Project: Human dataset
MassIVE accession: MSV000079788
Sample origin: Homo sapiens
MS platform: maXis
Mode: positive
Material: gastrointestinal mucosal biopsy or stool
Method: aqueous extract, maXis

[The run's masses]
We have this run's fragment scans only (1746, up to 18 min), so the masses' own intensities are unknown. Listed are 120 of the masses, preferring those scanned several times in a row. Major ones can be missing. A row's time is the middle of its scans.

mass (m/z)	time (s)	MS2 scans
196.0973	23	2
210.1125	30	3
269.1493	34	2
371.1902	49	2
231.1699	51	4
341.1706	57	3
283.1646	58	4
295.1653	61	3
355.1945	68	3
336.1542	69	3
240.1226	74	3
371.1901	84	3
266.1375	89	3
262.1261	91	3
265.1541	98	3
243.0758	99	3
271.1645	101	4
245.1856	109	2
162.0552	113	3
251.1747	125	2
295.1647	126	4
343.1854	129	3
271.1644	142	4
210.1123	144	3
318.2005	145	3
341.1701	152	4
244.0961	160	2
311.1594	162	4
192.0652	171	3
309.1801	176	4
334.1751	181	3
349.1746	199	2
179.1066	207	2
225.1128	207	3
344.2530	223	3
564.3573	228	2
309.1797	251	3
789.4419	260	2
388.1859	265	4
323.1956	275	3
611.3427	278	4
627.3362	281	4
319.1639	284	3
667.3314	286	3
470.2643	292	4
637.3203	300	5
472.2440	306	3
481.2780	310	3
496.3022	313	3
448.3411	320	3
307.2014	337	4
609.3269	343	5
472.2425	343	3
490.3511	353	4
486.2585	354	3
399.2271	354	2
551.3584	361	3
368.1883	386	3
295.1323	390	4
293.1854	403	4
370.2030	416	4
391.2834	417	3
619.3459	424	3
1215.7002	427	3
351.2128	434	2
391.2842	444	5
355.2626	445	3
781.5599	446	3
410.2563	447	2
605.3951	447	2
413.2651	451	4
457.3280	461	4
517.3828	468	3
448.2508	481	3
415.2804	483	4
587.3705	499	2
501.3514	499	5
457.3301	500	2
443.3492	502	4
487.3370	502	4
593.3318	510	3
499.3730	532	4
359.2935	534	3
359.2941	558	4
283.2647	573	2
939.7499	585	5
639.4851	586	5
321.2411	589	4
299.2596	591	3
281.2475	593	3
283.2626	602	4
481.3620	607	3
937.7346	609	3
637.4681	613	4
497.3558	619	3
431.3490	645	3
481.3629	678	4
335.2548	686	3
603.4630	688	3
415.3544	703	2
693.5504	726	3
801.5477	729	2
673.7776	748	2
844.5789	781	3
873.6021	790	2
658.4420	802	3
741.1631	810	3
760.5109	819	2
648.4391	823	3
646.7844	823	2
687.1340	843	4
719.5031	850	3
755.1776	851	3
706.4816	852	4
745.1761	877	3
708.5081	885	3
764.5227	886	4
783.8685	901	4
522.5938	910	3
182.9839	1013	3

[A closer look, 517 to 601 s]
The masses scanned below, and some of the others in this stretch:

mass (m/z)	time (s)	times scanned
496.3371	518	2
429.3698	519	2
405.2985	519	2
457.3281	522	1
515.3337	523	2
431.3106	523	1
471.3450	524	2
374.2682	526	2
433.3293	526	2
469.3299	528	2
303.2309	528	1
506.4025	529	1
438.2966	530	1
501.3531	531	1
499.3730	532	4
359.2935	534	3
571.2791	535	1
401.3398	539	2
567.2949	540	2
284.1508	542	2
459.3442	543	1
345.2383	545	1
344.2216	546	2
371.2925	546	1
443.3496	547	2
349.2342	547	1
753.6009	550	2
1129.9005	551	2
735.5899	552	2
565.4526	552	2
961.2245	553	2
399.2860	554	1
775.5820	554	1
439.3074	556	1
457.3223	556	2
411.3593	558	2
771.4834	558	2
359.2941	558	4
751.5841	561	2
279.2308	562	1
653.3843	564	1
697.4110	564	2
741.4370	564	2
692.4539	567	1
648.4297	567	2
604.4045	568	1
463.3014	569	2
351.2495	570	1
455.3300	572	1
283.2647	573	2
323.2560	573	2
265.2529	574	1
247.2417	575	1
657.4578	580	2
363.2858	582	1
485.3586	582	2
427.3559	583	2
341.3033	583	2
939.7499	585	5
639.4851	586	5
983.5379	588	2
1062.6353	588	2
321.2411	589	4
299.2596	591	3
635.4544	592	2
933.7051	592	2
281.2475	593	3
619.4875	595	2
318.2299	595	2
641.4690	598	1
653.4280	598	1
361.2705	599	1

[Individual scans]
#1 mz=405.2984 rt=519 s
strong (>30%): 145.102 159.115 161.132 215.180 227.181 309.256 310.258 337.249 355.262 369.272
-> Ion formula probably C25H41O4+. A better scan would help confirm this.

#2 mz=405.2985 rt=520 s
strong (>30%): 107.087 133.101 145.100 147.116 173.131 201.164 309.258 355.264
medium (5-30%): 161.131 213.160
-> Composition C25H41O4+; not identified further.

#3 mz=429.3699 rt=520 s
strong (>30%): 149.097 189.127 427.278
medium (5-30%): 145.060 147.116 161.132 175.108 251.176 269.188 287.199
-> Ion formula probably C29H49O2+. A better scan would help confirm this. (p = 0.78).
Assigned peaks:
- 189.127 C13H17O+
- 161.132 C12H17+
- 149.097 C10H13O+
- 147.116 C11H15+

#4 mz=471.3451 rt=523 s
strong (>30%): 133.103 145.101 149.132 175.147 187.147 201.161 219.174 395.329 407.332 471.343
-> Small ions: 145.101 C11H13+.

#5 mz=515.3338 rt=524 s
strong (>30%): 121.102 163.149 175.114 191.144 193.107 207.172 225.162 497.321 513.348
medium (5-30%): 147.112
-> Ion formula probably C29H48NaO6+. A better scan would help confirm this.

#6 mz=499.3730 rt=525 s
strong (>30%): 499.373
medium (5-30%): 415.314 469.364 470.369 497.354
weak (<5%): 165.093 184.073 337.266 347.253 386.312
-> Precursor loses CH2O to 469.364.

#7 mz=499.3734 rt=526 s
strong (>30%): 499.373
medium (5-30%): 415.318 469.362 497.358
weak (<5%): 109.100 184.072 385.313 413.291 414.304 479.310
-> Small ions: 109.100 C8H13+.

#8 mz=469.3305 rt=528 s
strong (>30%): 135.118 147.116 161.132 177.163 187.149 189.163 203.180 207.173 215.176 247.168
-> Composition C30H45O4+; not identified further.

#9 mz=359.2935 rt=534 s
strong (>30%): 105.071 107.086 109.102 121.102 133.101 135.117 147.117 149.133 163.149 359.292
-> [M+H-H2O]+ of C24H40O3; a weak lead is Lithocholic acid, CC(CCC(=O)O)C1CCC2C3CCC4CC(O)CCC4(C)C3CCC12C or something close to it. (p = 0.54). Class: Steroids and steroid derivatives.
Assigned peaks:
- 359.292 C24H39O2+ precursor
- 163.149 C12H19+ loss of C12H20O2
- 149.133 C11H17+
- 147.117 C11H15+
- 135.117 C10H15+
- 133.101 C10H13+
- 121.102 C9H13+
- 107.086 C8H11+
Ranked candidates for C24H40O3 [M+H-H2O]+:
- Lithocholic acid, CC(CCC(=O)O)C1CCC2C3CCC4CC(O)CCC4(C)C3CCC12C: 47%
- CC(CCC(=O)O)C1CCC2C3CCC4CCCC(O)C4(C)C3CCC12C: 4%
- CC(CCC1CCC2C3CCC4CC(O)CCC4(C)C3CCC12C)C(=O)O: 3%
- not listed: 46%

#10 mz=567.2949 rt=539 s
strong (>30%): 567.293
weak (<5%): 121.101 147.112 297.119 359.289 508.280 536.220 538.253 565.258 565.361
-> Small ions: 147.112 C6H15N2O2+, 121.101 C9H13+.

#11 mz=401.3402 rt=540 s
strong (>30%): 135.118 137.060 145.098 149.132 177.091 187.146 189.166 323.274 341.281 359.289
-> Ion formula probably C27H45O2+.

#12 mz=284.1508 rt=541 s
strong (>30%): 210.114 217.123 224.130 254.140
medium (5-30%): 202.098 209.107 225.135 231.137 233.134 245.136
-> Precursor loses CH2O to 254.140, C2H4O2 to 224.130.

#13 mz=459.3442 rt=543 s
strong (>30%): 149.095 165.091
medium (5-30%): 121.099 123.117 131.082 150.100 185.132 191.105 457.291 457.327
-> Unknown.

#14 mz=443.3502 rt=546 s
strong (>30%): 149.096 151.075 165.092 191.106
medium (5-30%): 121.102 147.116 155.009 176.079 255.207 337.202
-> Composition C29H47O3+; not identified further.

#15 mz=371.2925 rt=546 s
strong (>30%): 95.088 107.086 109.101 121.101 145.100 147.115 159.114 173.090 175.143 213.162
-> Composition C25H39O2+; not identified further. Much of the strong signal is not assigned to this ion.

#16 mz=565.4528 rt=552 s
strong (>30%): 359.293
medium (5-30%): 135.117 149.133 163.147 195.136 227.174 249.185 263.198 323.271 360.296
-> Small ions: 135.117 C10H15+.

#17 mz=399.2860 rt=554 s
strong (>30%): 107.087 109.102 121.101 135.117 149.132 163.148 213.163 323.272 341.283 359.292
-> [M+Na]+, C24H40O3, CC(CCC(=O)O)C1CCC2C3CCC4CC(O)CCC4(C)C3CCC12C, Lithocholic acid [level 2]. Belongs to Steroids and steroid derivatives.
Assigned peaks:
- 341.283 C24H37O+
- 323.272 C24H35+
- 213.163 C16H21+
- 163.148 C12H19+
- 149.132 C11H17+
- 135.117 C10H15+
- 121.101 C9H13+
- 109.102 C8H13+

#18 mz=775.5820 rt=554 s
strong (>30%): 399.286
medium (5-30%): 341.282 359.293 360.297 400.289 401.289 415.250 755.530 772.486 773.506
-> Appears at about the same time as scan 17, and together they fit one molecule, C24H40O3, as [M+Na]+ there and [2M+Na]+ here. [2M+Na]+ of C24H40O3; probably Lithocholic acid, CC(CCC(=O)O)C1CCC2C3CCC4CC(O)CCC4(C)C3CCC12C or a near isomer. (p = 0.84). Class: Steroids and steroid derivatives. Another ion of the same compound would help confirm this.
Assigned peaks:
- 399.286 C24H40NaO3+

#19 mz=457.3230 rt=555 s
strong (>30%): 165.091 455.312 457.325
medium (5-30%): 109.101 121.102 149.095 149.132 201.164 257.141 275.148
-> Small ions: 165.091 C10H13O2+, 149.132 C11H17+, 109.101 C8H13+.

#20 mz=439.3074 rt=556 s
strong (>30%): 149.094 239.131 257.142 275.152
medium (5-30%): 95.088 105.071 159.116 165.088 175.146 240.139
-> Not annotated.

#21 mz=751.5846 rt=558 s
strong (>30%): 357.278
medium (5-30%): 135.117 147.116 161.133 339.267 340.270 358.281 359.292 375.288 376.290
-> C48H79O6+; most likely C48H78O6 as [M+H]+. No structure assigned. (p = 0.82). Class: Steroids and steroid derivatives.
Assigned peaks:
- 375.288 C24H39O3+
- 357.278 C24H37O2+
- 339.267 C24H35O+
- 161.133 C12H17+
- 147.116 C11H15+
- 135.117 C10H15+
Ranked candidates for C48H78O6 [M+H]+:
- CC(CCC(=O)O)C1CCC2C3CCC4CC(OC(=O)CCC(C)C5CCC6C7CC(O)C8CC(O)CCC8(C)C7CCC56C)CCC4(C)C3CCC12C: 12%
- CC(CCC(=O)OC1CCC2(C)C(CCC3C2CC(O)C2(C)C(C(C)CCC(=O)O)CCC32)C1)C1CCC2C3CCC4CC(O)CCC4(C)C3CCC12C: 9%
- CC(CCC(=O)O)C1CCC2C3CCC4CC(OC(=O)CCC(C)C5CCC6C7CCC8CC(O)CCC8(C)C7CC(O)C56C)CCC4(C)C3CCC12C: 8%
- CC(CCC(=O)OC1CCC2(C)C(C1)CC(O)C1C2CCC2(C)C(C(C)CCC(=O)O)CCC12)C1CCC2C3CCC4CC(O)CCC4(C)C3CCC12C (in silico): 6%
- CC(CCC(=O)O)C1CCC2C3CCC4CC(OC(=O)CCC(C)C5CCC6C7C(O)CC8CC(O)CCC8(C)C7CCC56C)CCC4(C)C3CCC12C: 5%
- not listed: 60%

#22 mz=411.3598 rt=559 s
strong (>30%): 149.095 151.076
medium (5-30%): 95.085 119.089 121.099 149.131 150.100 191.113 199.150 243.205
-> Ion formula probably C29H47O+. A better scan would help confirm this.

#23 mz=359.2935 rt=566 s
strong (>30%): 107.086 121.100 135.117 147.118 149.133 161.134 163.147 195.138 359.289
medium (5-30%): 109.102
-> This mass peaks at the same time as that of scan 17, and the two masses fit one molecule, C24H40O3, as [M+Na]+ there and [M+H-H2O]+ here. From this scan alone: Small ions: 149.133 C11H17+, 135.117 C10H15+.

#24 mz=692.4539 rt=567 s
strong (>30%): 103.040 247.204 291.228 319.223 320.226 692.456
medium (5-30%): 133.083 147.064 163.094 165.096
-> Ion formula probably C35H66NO12+. This spectrum alone may not be enough to confirm it.

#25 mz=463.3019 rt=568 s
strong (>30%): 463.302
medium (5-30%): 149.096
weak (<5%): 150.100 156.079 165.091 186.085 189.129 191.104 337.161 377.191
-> Small ions: 149.096 C10H13O+.

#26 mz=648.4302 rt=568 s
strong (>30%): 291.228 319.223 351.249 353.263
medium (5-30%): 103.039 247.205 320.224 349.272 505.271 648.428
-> Small ions: 103.039 C4H7O3+.

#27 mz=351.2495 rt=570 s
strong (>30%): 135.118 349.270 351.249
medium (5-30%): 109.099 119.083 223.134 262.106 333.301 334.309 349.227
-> Composition C19H36NaO4+; not identified further. Another ion of the same compound would help confirm this. Much of the strong signal is not assigned to this ion.

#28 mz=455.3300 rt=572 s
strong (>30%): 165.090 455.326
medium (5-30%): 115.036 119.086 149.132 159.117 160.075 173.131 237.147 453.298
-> Small ions: 159.117 C12H15+, 149.132 C11H17+, 119.086 C9H11+.

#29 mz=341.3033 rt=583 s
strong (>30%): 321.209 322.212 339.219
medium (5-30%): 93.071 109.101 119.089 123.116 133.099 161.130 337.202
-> Small ions: 123.116 C9H15+, 109.101 C8H13+.

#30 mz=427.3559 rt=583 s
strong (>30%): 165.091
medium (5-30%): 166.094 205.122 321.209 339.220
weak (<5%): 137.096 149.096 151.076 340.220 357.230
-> Ion formula probably C29H47O2+. A better scan would help confirm this. (p = 0.89).
Assigned peaks:
- 205.122 C13H17O2+
- 165.091 C10H13O2+
- 149.096 C10H13O+
- 137.096 C9H13O+

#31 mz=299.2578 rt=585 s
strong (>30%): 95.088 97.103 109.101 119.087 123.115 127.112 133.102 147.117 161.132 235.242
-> Composition C18H35O3+; not identified further.

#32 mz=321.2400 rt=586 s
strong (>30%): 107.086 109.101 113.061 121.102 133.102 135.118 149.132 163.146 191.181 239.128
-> Ion formula probably C20H33O3+. A better scan would help confirm this.

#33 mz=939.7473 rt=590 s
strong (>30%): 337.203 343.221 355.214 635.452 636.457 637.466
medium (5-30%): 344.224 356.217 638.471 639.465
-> Ion formula probably C54H104N2O8P+. (p = 0.51).
Assigned peaks:
- 636.457 C33H67NO8P+
- 355.214 C18H32N2O3P+
- 343.221 C17H31N2O5+

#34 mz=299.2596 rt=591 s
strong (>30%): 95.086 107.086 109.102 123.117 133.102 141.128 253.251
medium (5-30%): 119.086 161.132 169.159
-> Small ions: 169.159 C11H21O+, 141.128 C9H17O+, 123.117 C9H15+, 95.086 C7H11+.

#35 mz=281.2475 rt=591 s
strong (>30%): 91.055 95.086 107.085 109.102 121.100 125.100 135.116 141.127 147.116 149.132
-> Ion formula probably C18H33O2+. A better scan would help confirm this. (p = 0.82).
Assigned peaks:
- 149.132 C11H17+ loss of C7H16O2
- 147.116 C11H15+
- 141.127 C9H17O+ loss of C9H16O
- 135.116 C10H15+ loss of C8H18O2
- 121.100 C9H13+ loss of C9H20O2
- 109.102 C8H13+ loss of C10H20O2
- 107.085 C8H11+ loss of C10H22O2
- 91.055 C7H7+

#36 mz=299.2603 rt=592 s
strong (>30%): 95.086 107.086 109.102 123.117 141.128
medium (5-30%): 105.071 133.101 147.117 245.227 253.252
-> Small ions: 141.128 C9H17O+, 123.117 C9H15+.

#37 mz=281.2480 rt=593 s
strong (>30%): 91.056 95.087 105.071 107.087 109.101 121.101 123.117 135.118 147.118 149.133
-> Ion formula probably C18H33O2+. A better scan would help confirm this.

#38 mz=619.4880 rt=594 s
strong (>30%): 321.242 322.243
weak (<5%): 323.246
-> Ion formula probably C36H68NaO6+. (p = 0.82).
Assigned peaks:
- 321.242 C20H33O3+

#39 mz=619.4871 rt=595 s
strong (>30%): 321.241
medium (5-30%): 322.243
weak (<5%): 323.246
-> Ion formula probably C36H68NaO6+. (p = 0.82)

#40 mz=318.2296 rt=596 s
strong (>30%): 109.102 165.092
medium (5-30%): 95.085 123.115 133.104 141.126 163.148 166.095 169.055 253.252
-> Small ions: 109.102 C8H13+, 95.085 C7H11+.

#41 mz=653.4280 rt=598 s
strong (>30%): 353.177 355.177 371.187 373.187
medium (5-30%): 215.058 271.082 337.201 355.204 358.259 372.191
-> Candidate ion formulas, none certain: C35H62N2O7P+ 0.13.

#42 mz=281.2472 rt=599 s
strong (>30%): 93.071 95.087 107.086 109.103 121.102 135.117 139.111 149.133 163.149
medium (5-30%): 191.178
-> Ion formula probably C18H33O2+. (p = 0.76).
Assigned peaks:
- 191.178 C14H23+ loss of C4H10O2
- 163.149 C12H19+ loss of C6H14O2
- 149.133 C11H17+ loss of C7H16O2
- 139.111 C9H15O+ loss of C9H18O
- 135.117 C10H15+ loss of C8H18O2
- 121.102 C9H13+ loss of C9H20O2
- 107.086 C8H11+ loss of C10H22O2

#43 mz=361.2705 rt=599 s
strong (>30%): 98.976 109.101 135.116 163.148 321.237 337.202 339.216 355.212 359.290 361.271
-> Small ions: 163.148 C12H19+, 109.101 C8H13+.

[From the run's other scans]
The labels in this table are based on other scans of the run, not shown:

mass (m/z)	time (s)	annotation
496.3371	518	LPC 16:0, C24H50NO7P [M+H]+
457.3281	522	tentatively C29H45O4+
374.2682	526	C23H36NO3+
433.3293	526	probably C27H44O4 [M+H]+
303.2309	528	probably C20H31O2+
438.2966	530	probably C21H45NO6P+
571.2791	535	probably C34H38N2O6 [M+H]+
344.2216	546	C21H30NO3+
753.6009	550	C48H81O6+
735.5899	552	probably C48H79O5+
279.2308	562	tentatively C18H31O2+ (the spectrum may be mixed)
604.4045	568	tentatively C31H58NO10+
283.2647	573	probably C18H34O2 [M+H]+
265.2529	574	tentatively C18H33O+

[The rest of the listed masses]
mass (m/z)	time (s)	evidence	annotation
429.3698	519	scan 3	tentatively C29H49O2+
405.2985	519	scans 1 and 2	tentatively C25H41O4+
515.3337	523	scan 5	tentatively C29H48NaO6+
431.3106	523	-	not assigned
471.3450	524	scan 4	not assigned
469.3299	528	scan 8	probably C30H45O4+
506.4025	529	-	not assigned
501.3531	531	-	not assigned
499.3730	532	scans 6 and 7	not assigned
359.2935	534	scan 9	tentatively Lithocholic acid or an isomer, C24H40O3 [M+H-H2O]+
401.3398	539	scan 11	tentatively C27H45O2+
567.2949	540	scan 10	not assigned
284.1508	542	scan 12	not assigned
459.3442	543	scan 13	not assigned
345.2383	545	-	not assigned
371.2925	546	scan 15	probably C25H39O2+ (the spectrum may be mixed)
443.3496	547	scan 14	probably C29H47O3+
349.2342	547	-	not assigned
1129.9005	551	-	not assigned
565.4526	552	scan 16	not assigned
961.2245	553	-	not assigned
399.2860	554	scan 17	putatively Lithocholic acid, C24H40O3 [M+Na]+
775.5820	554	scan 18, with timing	probably [2M+Na]+ of the molecule that gives 399.2860 (putatively Lithocholic acid)
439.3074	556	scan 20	not assigned
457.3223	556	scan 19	not assigned
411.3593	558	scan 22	tentatively C29H47O+
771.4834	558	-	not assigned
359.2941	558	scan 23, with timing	probably [M+H-H2O]+ of the molecule that gives 399.2860 (putatively Lithocholic acid)
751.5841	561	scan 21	probably C48H78O6 [M+H]+
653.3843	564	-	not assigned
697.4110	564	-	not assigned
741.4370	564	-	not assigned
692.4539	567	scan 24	tentatively C35H66NO12+
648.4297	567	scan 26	not assigned
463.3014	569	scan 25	not assigned
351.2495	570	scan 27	probably C19H36NaO4+ (the spectrum may be mixed)
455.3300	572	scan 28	not assigned
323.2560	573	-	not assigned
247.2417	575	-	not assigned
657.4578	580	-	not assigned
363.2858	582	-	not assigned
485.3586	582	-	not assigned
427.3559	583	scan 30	tentatively C29H47O2+
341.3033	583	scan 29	not assigned
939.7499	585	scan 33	tentatively C54H104N2O8P+
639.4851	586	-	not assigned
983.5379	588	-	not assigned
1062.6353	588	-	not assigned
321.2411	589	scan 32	tentatively C20H33O3+
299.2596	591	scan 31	probably C18H35O3+
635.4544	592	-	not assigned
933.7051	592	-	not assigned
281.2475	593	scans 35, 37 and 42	tentatively C18H33O2+
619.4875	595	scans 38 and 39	tentatively C36H68NaO6+
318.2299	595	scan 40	not assigned
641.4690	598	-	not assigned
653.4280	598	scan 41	not assigned
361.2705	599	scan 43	not assigned

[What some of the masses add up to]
- At 554 s, 3 masses probably come from one molecule, putatively Lithocholic acid (C24H40O3): 399.2860 [M+Na]+, 359.2941 [M+H-H2O]+ and 775.5820 [2M+Na]+.